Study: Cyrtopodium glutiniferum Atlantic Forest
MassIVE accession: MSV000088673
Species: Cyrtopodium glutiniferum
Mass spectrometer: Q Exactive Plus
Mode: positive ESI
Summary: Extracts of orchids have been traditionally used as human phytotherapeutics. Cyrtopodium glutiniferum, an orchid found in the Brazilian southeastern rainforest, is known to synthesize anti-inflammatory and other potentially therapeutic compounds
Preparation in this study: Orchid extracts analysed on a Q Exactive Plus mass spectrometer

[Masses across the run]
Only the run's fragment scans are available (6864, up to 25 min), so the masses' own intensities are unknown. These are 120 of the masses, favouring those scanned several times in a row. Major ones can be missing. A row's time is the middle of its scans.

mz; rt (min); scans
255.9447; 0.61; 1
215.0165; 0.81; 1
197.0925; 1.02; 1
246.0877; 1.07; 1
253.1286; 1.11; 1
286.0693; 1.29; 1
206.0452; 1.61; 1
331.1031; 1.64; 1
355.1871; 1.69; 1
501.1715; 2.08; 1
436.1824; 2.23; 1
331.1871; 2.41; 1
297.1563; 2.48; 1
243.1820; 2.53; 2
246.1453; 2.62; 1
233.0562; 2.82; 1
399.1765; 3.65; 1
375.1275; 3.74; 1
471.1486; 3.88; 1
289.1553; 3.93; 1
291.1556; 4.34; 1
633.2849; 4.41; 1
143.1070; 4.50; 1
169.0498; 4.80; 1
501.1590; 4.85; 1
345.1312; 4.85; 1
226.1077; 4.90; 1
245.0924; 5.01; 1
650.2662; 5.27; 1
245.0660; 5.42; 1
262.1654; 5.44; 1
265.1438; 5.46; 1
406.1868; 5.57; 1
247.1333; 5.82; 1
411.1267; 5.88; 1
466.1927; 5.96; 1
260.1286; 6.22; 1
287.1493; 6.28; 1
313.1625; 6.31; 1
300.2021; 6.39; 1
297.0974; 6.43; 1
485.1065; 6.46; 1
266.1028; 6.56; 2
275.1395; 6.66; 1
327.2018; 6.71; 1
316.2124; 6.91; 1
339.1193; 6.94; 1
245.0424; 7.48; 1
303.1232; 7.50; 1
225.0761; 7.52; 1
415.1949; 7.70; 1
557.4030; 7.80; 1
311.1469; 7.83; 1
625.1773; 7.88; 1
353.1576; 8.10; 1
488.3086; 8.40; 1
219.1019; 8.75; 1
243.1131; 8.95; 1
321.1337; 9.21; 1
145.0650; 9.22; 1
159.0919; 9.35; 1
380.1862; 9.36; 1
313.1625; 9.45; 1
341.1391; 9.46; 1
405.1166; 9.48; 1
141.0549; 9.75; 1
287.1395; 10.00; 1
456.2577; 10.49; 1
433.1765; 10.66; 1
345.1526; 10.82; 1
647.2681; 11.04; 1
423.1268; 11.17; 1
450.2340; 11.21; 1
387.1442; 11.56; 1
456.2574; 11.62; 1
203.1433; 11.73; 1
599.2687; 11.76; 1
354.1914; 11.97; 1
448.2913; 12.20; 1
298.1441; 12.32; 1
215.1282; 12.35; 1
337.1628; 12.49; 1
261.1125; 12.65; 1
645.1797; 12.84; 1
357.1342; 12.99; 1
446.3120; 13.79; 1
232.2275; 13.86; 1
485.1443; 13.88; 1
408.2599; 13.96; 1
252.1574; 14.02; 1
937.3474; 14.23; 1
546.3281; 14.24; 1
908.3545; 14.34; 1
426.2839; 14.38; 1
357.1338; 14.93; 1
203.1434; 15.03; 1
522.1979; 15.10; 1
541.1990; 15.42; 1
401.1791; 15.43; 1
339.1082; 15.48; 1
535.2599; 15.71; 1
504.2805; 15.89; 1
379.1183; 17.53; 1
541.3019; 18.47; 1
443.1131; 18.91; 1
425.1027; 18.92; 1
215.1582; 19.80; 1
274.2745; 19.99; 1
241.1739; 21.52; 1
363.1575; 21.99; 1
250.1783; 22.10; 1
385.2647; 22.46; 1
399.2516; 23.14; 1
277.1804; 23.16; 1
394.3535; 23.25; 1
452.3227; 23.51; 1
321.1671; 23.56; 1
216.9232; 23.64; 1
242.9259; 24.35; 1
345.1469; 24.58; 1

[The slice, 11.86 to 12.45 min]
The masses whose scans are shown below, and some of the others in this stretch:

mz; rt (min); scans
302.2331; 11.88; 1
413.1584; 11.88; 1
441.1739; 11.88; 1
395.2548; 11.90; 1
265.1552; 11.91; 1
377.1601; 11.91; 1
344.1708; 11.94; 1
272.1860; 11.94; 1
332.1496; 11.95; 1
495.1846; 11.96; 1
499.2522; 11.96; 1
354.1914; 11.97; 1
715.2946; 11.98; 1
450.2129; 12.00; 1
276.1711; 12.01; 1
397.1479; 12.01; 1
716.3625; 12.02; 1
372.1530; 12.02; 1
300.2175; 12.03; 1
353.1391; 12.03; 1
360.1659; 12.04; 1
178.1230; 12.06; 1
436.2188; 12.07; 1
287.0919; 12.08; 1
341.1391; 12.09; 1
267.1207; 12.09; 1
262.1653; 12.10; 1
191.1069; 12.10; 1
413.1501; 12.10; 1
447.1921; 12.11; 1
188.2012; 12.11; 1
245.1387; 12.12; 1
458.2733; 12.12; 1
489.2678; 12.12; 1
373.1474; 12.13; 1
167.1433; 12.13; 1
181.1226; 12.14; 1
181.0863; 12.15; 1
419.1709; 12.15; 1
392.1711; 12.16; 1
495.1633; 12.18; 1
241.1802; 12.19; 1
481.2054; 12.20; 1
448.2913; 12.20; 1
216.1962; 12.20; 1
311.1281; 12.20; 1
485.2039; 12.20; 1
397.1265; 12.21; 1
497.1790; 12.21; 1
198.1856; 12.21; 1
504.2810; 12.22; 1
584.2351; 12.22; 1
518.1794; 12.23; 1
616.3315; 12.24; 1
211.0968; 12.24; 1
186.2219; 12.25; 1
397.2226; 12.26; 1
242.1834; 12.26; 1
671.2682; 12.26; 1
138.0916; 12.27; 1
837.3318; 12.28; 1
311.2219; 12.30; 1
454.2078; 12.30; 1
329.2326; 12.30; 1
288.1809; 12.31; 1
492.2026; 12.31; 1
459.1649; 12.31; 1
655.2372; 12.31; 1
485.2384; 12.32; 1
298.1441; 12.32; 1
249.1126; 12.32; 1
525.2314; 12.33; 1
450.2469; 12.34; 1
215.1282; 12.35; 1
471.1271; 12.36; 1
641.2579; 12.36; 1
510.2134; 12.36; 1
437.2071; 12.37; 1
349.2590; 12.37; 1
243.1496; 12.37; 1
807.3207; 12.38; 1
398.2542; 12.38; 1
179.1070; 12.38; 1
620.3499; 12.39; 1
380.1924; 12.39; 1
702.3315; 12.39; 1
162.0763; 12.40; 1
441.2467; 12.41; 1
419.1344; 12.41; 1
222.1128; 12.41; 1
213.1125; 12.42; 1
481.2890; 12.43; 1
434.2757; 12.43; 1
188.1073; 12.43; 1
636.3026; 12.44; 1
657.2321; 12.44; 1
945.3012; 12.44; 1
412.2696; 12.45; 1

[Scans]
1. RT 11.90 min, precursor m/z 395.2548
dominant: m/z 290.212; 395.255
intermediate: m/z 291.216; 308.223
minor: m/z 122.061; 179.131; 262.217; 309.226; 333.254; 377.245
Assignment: Assigned product ions: 308.223 C18H30NO3+, 290.212 C18H28NO2+. Ion C21H35N2O5+, likely [M+H]+ of C21H34N2O5; structure open. Class: Carboxylic acids and derivatives.

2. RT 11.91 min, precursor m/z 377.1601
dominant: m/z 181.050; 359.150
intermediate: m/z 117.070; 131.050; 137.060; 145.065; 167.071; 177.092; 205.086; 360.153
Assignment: Ion formula C20H25O7+; adduct and structure open.

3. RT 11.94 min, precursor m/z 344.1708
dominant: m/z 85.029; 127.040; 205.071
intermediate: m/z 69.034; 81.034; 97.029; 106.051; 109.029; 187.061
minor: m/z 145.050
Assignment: Assigned ions: 205.071 C8H13O6+, 187.061 C8H11O5+, 127.040 C6H7O3+, 109.029 C6H5O2+, 85.029 C4H5O2+, 69.034 C4H5O+. Ion formula C16H26NO7+; adduct and structure open.

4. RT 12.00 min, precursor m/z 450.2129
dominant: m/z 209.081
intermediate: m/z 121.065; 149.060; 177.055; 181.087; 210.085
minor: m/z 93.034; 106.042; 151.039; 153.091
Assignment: Fragments: 209.081 C11H13O4+, 181.087 C10H13O3+, 177.055 C10H9O3+, 153.091 C9H13O2+, 149.060 C9H9O2+, 121.065 C8H9O+. Ion C23H32NO8+, likely [M+NH4]+ of C23H28O8; structure open.

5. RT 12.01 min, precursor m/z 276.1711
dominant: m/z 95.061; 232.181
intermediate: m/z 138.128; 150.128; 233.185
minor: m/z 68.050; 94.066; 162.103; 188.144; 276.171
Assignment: Ion formula C15H22N3O2+; adduct and structure open.
Chance of each structure for C15H21N3O2 [M+H]+: CCCCCc1cccn1C(Cc1cnc[nH]1)C(=O)O (in silico), p=0.12; not listed, p=0.88

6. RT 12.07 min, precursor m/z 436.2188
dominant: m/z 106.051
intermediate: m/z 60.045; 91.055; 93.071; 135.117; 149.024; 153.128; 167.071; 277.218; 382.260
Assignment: Ion formula C19H34NO10+; adduct and structure open.

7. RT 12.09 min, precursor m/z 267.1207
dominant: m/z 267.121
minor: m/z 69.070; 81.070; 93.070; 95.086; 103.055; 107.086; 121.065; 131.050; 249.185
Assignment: Ion C12H20NaO5+, likely [M+Na]+ of C12H20O5; structure open. Another ion of the same compound would help confirm this.

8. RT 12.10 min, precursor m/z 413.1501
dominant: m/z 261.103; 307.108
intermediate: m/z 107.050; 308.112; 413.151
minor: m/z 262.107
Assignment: Ranked ion formulas (unconfirmed): C17H25N4O6S+, score 0.11. Small ions: 107.050 C7H7O+.

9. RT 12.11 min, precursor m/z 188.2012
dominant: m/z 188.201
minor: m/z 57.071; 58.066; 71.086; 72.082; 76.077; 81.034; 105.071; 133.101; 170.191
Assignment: Ion C11H26NO+, likely [M+H]+ of C11H25NO; structure open.

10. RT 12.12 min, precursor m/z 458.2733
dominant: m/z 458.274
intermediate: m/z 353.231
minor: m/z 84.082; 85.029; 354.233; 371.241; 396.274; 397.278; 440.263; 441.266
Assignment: Assigned ions: 440.263 C21H39NNaO7+, 396.274 C20H39NNaO5+, 353.231 C18H34NaO5+, 84.082 C5H10N+. Ion C21H41NNaO8+, likely [M+Na]+ of C21H41NO8; structure open.

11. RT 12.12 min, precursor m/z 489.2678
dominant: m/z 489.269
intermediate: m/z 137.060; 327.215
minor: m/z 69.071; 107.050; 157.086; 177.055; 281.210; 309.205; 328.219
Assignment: Ion C22H42NaO10+, likely [M+Na]+ of C22H42O10; structure open.

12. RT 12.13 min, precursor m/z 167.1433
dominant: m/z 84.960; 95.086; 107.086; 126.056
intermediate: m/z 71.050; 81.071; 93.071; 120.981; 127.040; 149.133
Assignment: Ion C11H19O+, likely [M+H]+ of C11H18O; structure open.
Chance of each structure for C11H18O [M+H]+: 2-(4-methylcyclohex-3-en-1-yl)but-3-en-2-ol, C=CC(C)(O)C1CC=C(C)CC1, p=0.15; 3-[(1S)-4-methylcyclohex-3-en-1-yl]but-2-en-1-ol, CC1=CCC(C(C)=CCO)CC1, p=0.07; Nopol, CC1(C)C2CC=C(CCO)C1C2, p=0.06; not listed, p=0.72

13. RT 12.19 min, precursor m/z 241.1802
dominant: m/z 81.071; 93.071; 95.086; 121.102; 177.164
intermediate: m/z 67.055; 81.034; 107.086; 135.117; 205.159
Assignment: Ion formula C14H25O3+; adduct and structure open.

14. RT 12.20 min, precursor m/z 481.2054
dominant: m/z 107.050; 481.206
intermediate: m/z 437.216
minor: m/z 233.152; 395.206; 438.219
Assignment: Ion C22H34NaO10+, likely [M+Na]+ of C22H34O10; structure open.
Chance of each structure for C22H34O10 [M+Na]+: CC1=CC(=O)CC(C)(C)C1CCC(C)OC1OC(COC(=O)CC(=O)O)C(O)C(O)C1O, p=0.31; not listed, p=0.69

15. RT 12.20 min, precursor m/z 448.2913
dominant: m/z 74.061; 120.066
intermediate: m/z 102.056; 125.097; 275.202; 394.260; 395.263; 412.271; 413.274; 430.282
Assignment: Ion C22H42NO8+, likely [M+H]+ of C22H41NO8; structure open.

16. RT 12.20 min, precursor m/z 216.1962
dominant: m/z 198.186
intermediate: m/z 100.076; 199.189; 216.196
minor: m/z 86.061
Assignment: Ion C12H26NO2+, likely [M+H]+ of C12H25NO2; structure open.

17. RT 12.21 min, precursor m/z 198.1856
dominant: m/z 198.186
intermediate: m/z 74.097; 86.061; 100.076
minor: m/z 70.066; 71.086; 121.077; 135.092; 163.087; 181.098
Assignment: Appears at about the same time as scan 16, and the two masses fit one molecule, C12H25NO2, as [M+H]+ there and [M+H-H2O]+ here. That would make the ion C12H24NO+.

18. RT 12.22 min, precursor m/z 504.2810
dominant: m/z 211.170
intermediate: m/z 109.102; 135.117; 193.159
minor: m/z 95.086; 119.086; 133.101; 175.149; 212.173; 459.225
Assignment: Ion C24H42NO10+, likely [M+NH4]+ of C24H38O10; structure open. Class: Fatty Acyls.

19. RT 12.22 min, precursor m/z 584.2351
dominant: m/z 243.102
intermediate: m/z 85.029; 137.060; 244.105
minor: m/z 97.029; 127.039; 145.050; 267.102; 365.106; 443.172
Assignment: Assigned ions: 443.172 C24H27O8+, 243.102 C15H15O3+, 137.060 C8H9O2+, 85.029 C4H5O2+. Ion C27H38NO13+, likely [M+NH4]+ of C27H34O13; structure open.

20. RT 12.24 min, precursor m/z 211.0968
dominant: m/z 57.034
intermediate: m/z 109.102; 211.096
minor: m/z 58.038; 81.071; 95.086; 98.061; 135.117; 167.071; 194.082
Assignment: Ion C11H15O4+, likely [M+H]+ of C11H14O4; structure open.

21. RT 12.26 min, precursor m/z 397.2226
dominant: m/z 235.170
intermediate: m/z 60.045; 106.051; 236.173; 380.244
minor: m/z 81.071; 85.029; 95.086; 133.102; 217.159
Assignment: Assigned product ions: 235.170 C15H23O2+, 95.086 C7H11+, 85.029 C4H5O2+, 81.071 C6H9+. Ion C21H33O7+, likely [M+H]+ of C21H32O7; structure open. Class: Prenol lipids.

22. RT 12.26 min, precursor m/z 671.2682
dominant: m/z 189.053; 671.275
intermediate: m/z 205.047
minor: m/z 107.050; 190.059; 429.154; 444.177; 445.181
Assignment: Ion C33H44NaO13+, likely [M+Na]+ of C33H44O13; structure open.

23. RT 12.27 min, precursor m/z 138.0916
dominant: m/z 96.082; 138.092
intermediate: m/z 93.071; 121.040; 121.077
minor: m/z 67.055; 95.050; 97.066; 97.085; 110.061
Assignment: Ion formula C8H12NO+; adduct and structure open.

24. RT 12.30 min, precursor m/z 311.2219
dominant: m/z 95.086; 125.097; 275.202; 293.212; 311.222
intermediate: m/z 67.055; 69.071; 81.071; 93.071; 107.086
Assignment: Ion formula C18H31O4+; adduct and structure open.

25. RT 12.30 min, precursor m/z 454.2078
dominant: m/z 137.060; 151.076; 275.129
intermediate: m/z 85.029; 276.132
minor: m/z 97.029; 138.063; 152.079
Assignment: Ion C22H32NO9+, likely [M+NH4]+ of C22H28O9; structure open. Class: Stilbenes.
Chance of each structure for C22H28O9 [M+NH4]+: COc1cc(O)cc(CCc2cc(OC)cc(OC3OC(CO)C(O)C(O)C3O)c2)c1, p=0.09; COc1cc(CCc2cccc(O)c2OC)cc(OC2OC(CO)C(O)C(O)C2O)c1 (in silico), p=0.04; not listed, p=0.87

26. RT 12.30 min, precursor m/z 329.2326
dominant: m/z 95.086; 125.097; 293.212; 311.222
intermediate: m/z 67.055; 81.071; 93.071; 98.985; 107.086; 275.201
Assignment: Peaks explained: 293.212 C18H29O3+, 125.097 C8H13O+, 95.086 C7H11+, 81.071 C6H9+. Ion formula C18H33O5+; adduct and structure open.

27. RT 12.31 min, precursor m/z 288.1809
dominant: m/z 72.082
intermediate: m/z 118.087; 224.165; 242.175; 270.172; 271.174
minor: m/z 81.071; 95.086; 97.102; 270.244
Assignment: Ion C14H26NO5+, likely [M+H]+ of C14H25NO5; structure open. Class: Carboxylic acids and derivatives.
Chance of each structure for C14H25NO5 [M+H]+: CC(C)C(NC(=O)CCCCCCCC(=O)O)C(=O)O (in silico), p=0.18; not listed, p=0.82

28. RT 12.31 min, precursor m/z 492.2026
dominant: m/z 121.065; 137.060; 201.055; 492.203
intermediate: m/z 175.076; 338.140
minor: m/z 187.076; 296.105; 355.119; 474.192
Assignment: Ion formula C28H30NO7+; adduct and structure open.

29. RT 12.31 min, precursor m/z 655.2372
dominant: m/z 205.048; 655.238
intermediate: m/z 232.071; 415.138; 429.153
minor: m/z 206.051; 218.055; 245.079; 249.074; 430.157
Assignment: Fragments: 429.153 C21H26NaO8+, 415.138 C20H24NaO8+, 245.079 C12H14NaO4+, 205.048 C9H10NaO4+. Ion C32H40NaO13+, likely [M+Na]+ of C32H40O13; structure open.
Chance of each structure for C32H40O13 [M+Na]+: COc1cc(C(O)C(CO)Oc2c(OC)cc(C(O)C(CO)Oc3c(OC)cc(C=CCO)cc3OC)cc2OC)ccc1O (in silico), p=0.08; COc1cc(C(O)C(CO)Oc2c(OC)cc(C=CCO)cc2OC)ccc1OC(CO)C(O)c1cc(OC)c(O)c(OC)c1 (in silico), p=0.03; not listed, p=0.89

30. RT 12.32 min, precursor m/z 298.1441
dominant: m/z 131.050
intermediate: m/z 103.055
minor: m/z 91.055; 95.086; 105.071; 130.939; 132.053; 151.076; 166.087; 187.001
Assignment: Ion C18H20NO3+, likely [M+H]+ of C18H19NO3; structure open.
Chance of each structure for C18H19NO3 [M+H]+: COc1cc(CCNC(=O)C=Cc2ccccc2)ccc1O (in silico), p=0.16; COc1ccc(CCNC(=O)C=Cc2ccccc2)cc1O (in silico), p=0.04; not listed, p=0.80

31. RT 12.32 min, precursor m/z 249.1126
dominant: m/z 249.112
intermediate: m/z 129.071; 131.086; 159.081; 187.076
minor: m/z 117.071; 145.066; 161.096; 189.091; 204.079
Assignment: Ion formula C14H17O4+; adduct and structure open.

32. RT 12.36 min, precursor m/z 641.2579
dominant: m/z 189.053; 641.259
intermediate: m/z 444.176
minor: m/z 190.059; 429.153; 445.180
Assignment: Fragment formulas: 429.153 C21H26NaO8+, 189.053 C9H10NaO3+. Ion C32H42NaO12+, likely [M+Na]+ of C32H42O12; structure open. Class: Dibenzylbutane lignans.
Chance of each structure for C32H42O12 [M+Na]+: COc1cc(C(O)C(CO)Oc2c(OC)cc(CC(CO)C(CO)Cc3cc(OC)c(O)c(OC)c3)cc2OC)ccc1O (in silico), p=0.19; not listed, p=0.81

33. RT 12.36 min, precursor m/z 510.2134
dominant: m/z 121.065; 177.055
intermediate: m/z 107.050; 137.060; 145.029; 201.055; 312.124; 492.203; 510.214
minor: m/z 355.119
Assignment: Likely Erythro-canabisine H, COc1cc(C(O)C(CO)Oc2ccc(C=CC(=O)NCCc3ccc(O)cc3)cc2OC)ccc1O (C28H31NO8, [M+H]+). Class: Lignan glycosides.
Chance of each structure for C28H31NO8 [M+H]+: Erythro-canabisine H, COc1cc(C(O)C(CO)Oc2ccc(C=CC(=O)NCCc3ccc(O)cc3)cc2OC)ccc1O, p=0.73; not listed, p=0.27

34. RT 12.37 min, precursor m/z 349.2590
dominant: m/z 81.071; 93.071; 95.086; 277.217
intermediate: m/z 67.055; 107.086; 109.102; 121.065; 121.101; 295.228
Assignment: Fragment formulas: 277.217 C18H29O2+, 95.086 C7H11+, 93.071 C7H9+, 81.071 C6H9+. Ion C18H37O6+, likely [M+H]+ of C18H36O6; structure open. Class: Fatty Acyls.
Chance of each structure for C18H36O6 [M+H]+: 9,10,12,13-Tetrahydroxyoctadecanoic acid, CCCCCC(O)C(O)CC(O)C(O)CCCCCCCC(=O)O, p=0.19; O=C(O)CCCCCCCC(O)CCC(O)C(O)CCCCCO (in silico), p=0.05; not listed, p=0.76

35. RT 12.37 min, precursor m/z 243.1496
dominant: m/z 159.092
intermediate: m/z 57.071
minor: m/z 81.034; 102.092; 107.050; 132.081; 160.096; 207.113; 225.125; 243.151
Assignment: Ion formula C15H19N2O+; adduct and structure open.

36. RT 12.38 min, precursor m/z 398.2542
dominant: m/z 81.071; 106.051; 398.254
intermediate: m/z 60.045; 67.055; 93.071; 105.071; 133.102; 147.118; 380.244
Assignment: Ion formula C21H36NO6+; adduct and structure open.

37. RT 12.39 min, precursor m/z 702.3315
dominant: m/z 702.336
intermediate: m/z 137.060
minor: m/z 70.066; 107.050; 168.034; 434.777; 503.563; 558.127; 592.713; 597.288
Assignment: Ranked ion formulas (unconfirmed): C37H52NO10S+, score 0.29. Small ions: 107.050 C7H7O+, 70.066 C4H8N+. Possible markers: 70.066 (proline immonium).

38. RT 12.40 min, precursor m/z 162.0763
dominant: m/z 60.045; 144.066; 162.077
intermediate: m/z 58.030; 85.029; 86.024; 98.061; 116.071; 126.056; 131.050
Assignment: Ion formula C6H12NO4+; adduct and structure open.
Chance of each structure: 2-amino-3,4,5,6-tetrahydroxyhexanal, NC(C=O)C(O)C(O)C(O)CO as [M+H-H2O]+, p=0.11; Glucosamine, NC1C(O)OC(CO)C(O)C1O as [M+H-H2O]+, p=0.05; 3-amino-2,3-dideoxy-scyllo-inosose, NC1CC(=O)C(O)C(O)C1O as [M+H]+, p=0.03; not listed, p=0.81

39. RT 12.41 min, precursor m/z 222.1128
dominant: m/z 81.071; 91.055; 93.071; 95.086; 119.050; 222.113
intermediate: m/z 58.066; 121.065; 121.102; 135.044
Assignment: Assigned product ions: 95.086 C7H11+, 93.071 C7H9+, 81.071 C6H9+. Ion formula C12H16NO3+; adduct and structure open.

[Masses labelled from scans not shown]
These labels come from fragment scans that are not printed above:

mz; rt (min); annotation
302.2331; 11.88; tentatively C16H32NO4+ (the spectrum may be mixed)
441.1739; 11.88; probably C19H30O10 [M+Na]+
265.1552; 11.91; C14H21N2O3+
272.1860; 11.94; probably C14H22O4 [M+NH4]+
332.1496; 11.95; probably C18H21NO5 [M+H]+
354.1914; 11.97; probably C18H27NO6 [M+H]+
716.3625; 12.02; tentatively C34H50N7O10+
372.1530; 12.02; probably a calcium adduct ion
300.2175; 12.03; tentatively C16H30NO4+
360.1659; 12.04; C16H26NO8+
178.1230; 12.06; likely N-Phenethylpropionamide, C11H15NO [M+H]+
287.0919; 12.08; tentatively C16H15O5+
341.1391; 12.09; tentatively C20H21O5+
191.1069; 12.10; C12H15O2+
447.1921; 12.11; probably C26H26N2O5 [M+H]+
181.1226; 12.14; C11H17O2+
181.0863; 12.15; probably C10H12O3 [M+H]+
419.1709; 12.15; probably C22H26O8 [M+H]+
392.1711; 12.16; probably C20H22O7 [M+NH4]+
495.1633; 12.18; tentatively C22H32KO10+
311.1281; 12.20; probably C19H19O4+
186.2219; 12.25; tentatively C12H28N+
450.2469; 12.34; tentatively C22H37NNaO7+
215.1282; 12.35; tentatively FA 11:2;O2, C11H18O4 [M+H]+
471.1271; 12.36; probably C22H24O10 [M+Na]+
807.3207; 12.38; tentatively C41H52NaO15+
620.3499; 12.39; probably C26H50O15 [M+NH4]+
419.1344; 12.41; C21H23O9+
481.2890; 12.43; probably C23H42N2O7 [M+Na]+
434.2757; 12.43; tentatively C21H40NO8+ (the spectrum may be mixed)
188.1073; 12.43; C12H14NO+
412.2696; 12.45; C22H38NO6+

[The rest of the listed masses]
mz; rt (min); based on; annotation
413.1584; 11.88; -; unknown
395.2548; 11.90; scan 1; probably C21H34N2O5 [M+H]+
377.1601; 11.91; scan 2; C20H25O7+
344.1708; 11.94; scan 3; C16H26NO7+
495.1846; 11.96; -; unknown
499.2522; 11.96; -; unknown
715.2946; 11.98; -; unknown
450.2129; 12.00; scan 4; probably C23H28O8 [M+NH4]+
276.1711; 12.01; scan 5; C15H22N3O2+
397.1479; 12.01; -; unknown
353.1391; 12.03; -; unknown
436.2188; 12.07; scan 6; C19H34NO10+
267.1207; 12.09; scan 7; probably C12H20O5 [M+Na]+
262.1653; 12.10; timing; probably [M+NH4]+ of the molecule that gives 267.1207 (C12H20O5)
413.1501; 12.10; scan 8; unknown
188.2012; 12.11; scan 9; probably C11H25NO [M+H]+
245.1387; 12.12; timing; probably [M+H]+ of the molecule that gives 267.1207 (C12H20O5)
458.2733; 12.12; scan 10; probably C21H41NO8 [M+Na]+
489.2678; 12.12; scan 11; probably C22H42O10 [M+Na]+
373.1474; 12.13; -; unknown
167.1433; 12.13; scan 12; probably C11H18O [M+H]+
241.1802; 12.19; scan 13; C14H25O3+
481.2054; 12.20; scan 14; probably C22H34O10 [M+Na]+
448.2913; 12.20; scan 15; probably C22H41NO8 [M+H]+
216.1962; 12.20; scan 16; probably C12H25NO2 [M+H]+
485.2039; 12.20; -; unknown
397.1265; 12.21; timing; probably [M+Na]+ of the molecule that gives 392.1711 (C20H22O7)
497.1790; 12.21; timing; probably [M+K]+ of the molecule that gives 481.2054 (C22H34O10)
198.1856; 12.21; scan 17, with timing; probably [M+H-H2O]+ of the molecule that gives 216.1962 (C12H25NO2)
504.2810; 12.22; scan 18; probably C24H38O10 [M+NH4]+
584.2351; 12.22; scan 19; probably C27H34O13 [M+NH4]+
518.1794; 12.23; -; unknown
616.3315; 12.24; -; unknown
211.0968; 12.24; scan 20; probably C11H14O4 [M+H]+
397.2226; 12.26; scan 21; probably C21H32O7 [M+H]+
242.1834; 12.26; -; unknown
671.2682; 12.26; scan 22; probably C33H44O13 [M+Na]+
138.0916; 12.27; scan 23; C8H12NO+
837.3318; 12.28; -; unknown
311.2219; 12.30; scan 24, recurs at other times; C18H31O4+ (perhaps background, or a peak's tail)
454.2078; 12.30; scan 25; probably C22H28O9 [M+NH4]+
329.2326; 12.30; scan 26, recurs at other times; C18H33O5+ (perhaps background, or a peak's tail)
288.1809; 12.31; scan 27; probably C14H25NO5 [M+H]+
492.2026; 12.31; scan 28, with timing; probably [M+H-H2O]+ of the molecule that gives 510.2134 (likely Erythro-canabisine H)
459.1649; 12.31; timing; probably [M+Na]+ of the molecule that gives 454.2078 (C22H28O9)
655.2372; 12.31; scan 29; probably C32H40O13 [M+Na]+
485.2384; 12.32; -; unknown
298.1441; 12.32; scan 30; probably C18H19NO3 [M+H]+
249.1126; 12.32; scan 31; C14H17O4+
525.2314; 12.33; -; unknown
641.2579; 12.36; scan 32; probably C32H42O12 [M+Na]+
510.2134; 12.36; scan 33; likely Erythro-canabisine H, C28H31NO8 [M+H]+
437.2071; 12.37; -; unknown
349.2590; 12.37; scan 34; probably C18H36O6 [M+H]+
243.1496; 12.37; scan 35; C15H19N2O+
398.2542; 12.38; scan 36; C21H36NO6+
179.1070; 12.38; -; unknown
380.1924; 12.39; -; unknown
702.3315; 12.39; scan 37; unknown
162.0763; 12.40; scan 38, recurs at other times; C6H12NO4+ (perhaps background, or a peak's tail)
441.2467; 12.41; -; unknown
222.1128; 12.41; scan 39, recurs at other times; C12H16NO3+ (perhaps background, or a peak's tail)
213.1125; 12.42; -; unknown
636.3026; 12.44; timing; probably [M+NH4]+ of the molecule that gives 641.2579 (C32H42O12)
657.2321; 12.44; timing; probably [M+K]+ of the molecule that gives 641.2579 (C32H42O12)
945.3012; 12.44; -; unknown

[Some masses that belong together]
- At 12.09 min, 3 masses probably come from one molecule, C12H20O5: 267.1207 [M+Na]+, 245.1387 [M+H]+ and 262.1653 [M+NH4]+.
- At 12.16 min, 2 masses probably come from one molecule, C20H22O7: 392.1711 [M+NH4]+ and 397.1265 [M+Na]+.
- At 12.20 min, 2 masses probably come from one molecule, C22H34O10: 481.2054 [M+Na]+ and 497.1790 [M+K]+.
- At 12.20 min, 2 masses probably come from one molecule, C12H25NO2: 216.1962 [M+H]+ and 198.1856 [M+H-H2O]+.
- At 12.30 min, 2 masses probably come from one molecule, C22H28O9: 454.2078 [M+NH4]+ and 459.1649 [M+Na]+.
- At 12.36 min, 3 masses probably come from one molecule, C32H42O12: 641.2579 [M+Na]+, 636.3026 [M+NH4]+ and 657.2321 [M+K]+.
- At 12.36 min, 2 masses probably come from one molecule, likely Erythro-canabisine H (C28H31NO8): 510.2134 [M+H]+ and 492.2026 [M+H-H2O]+.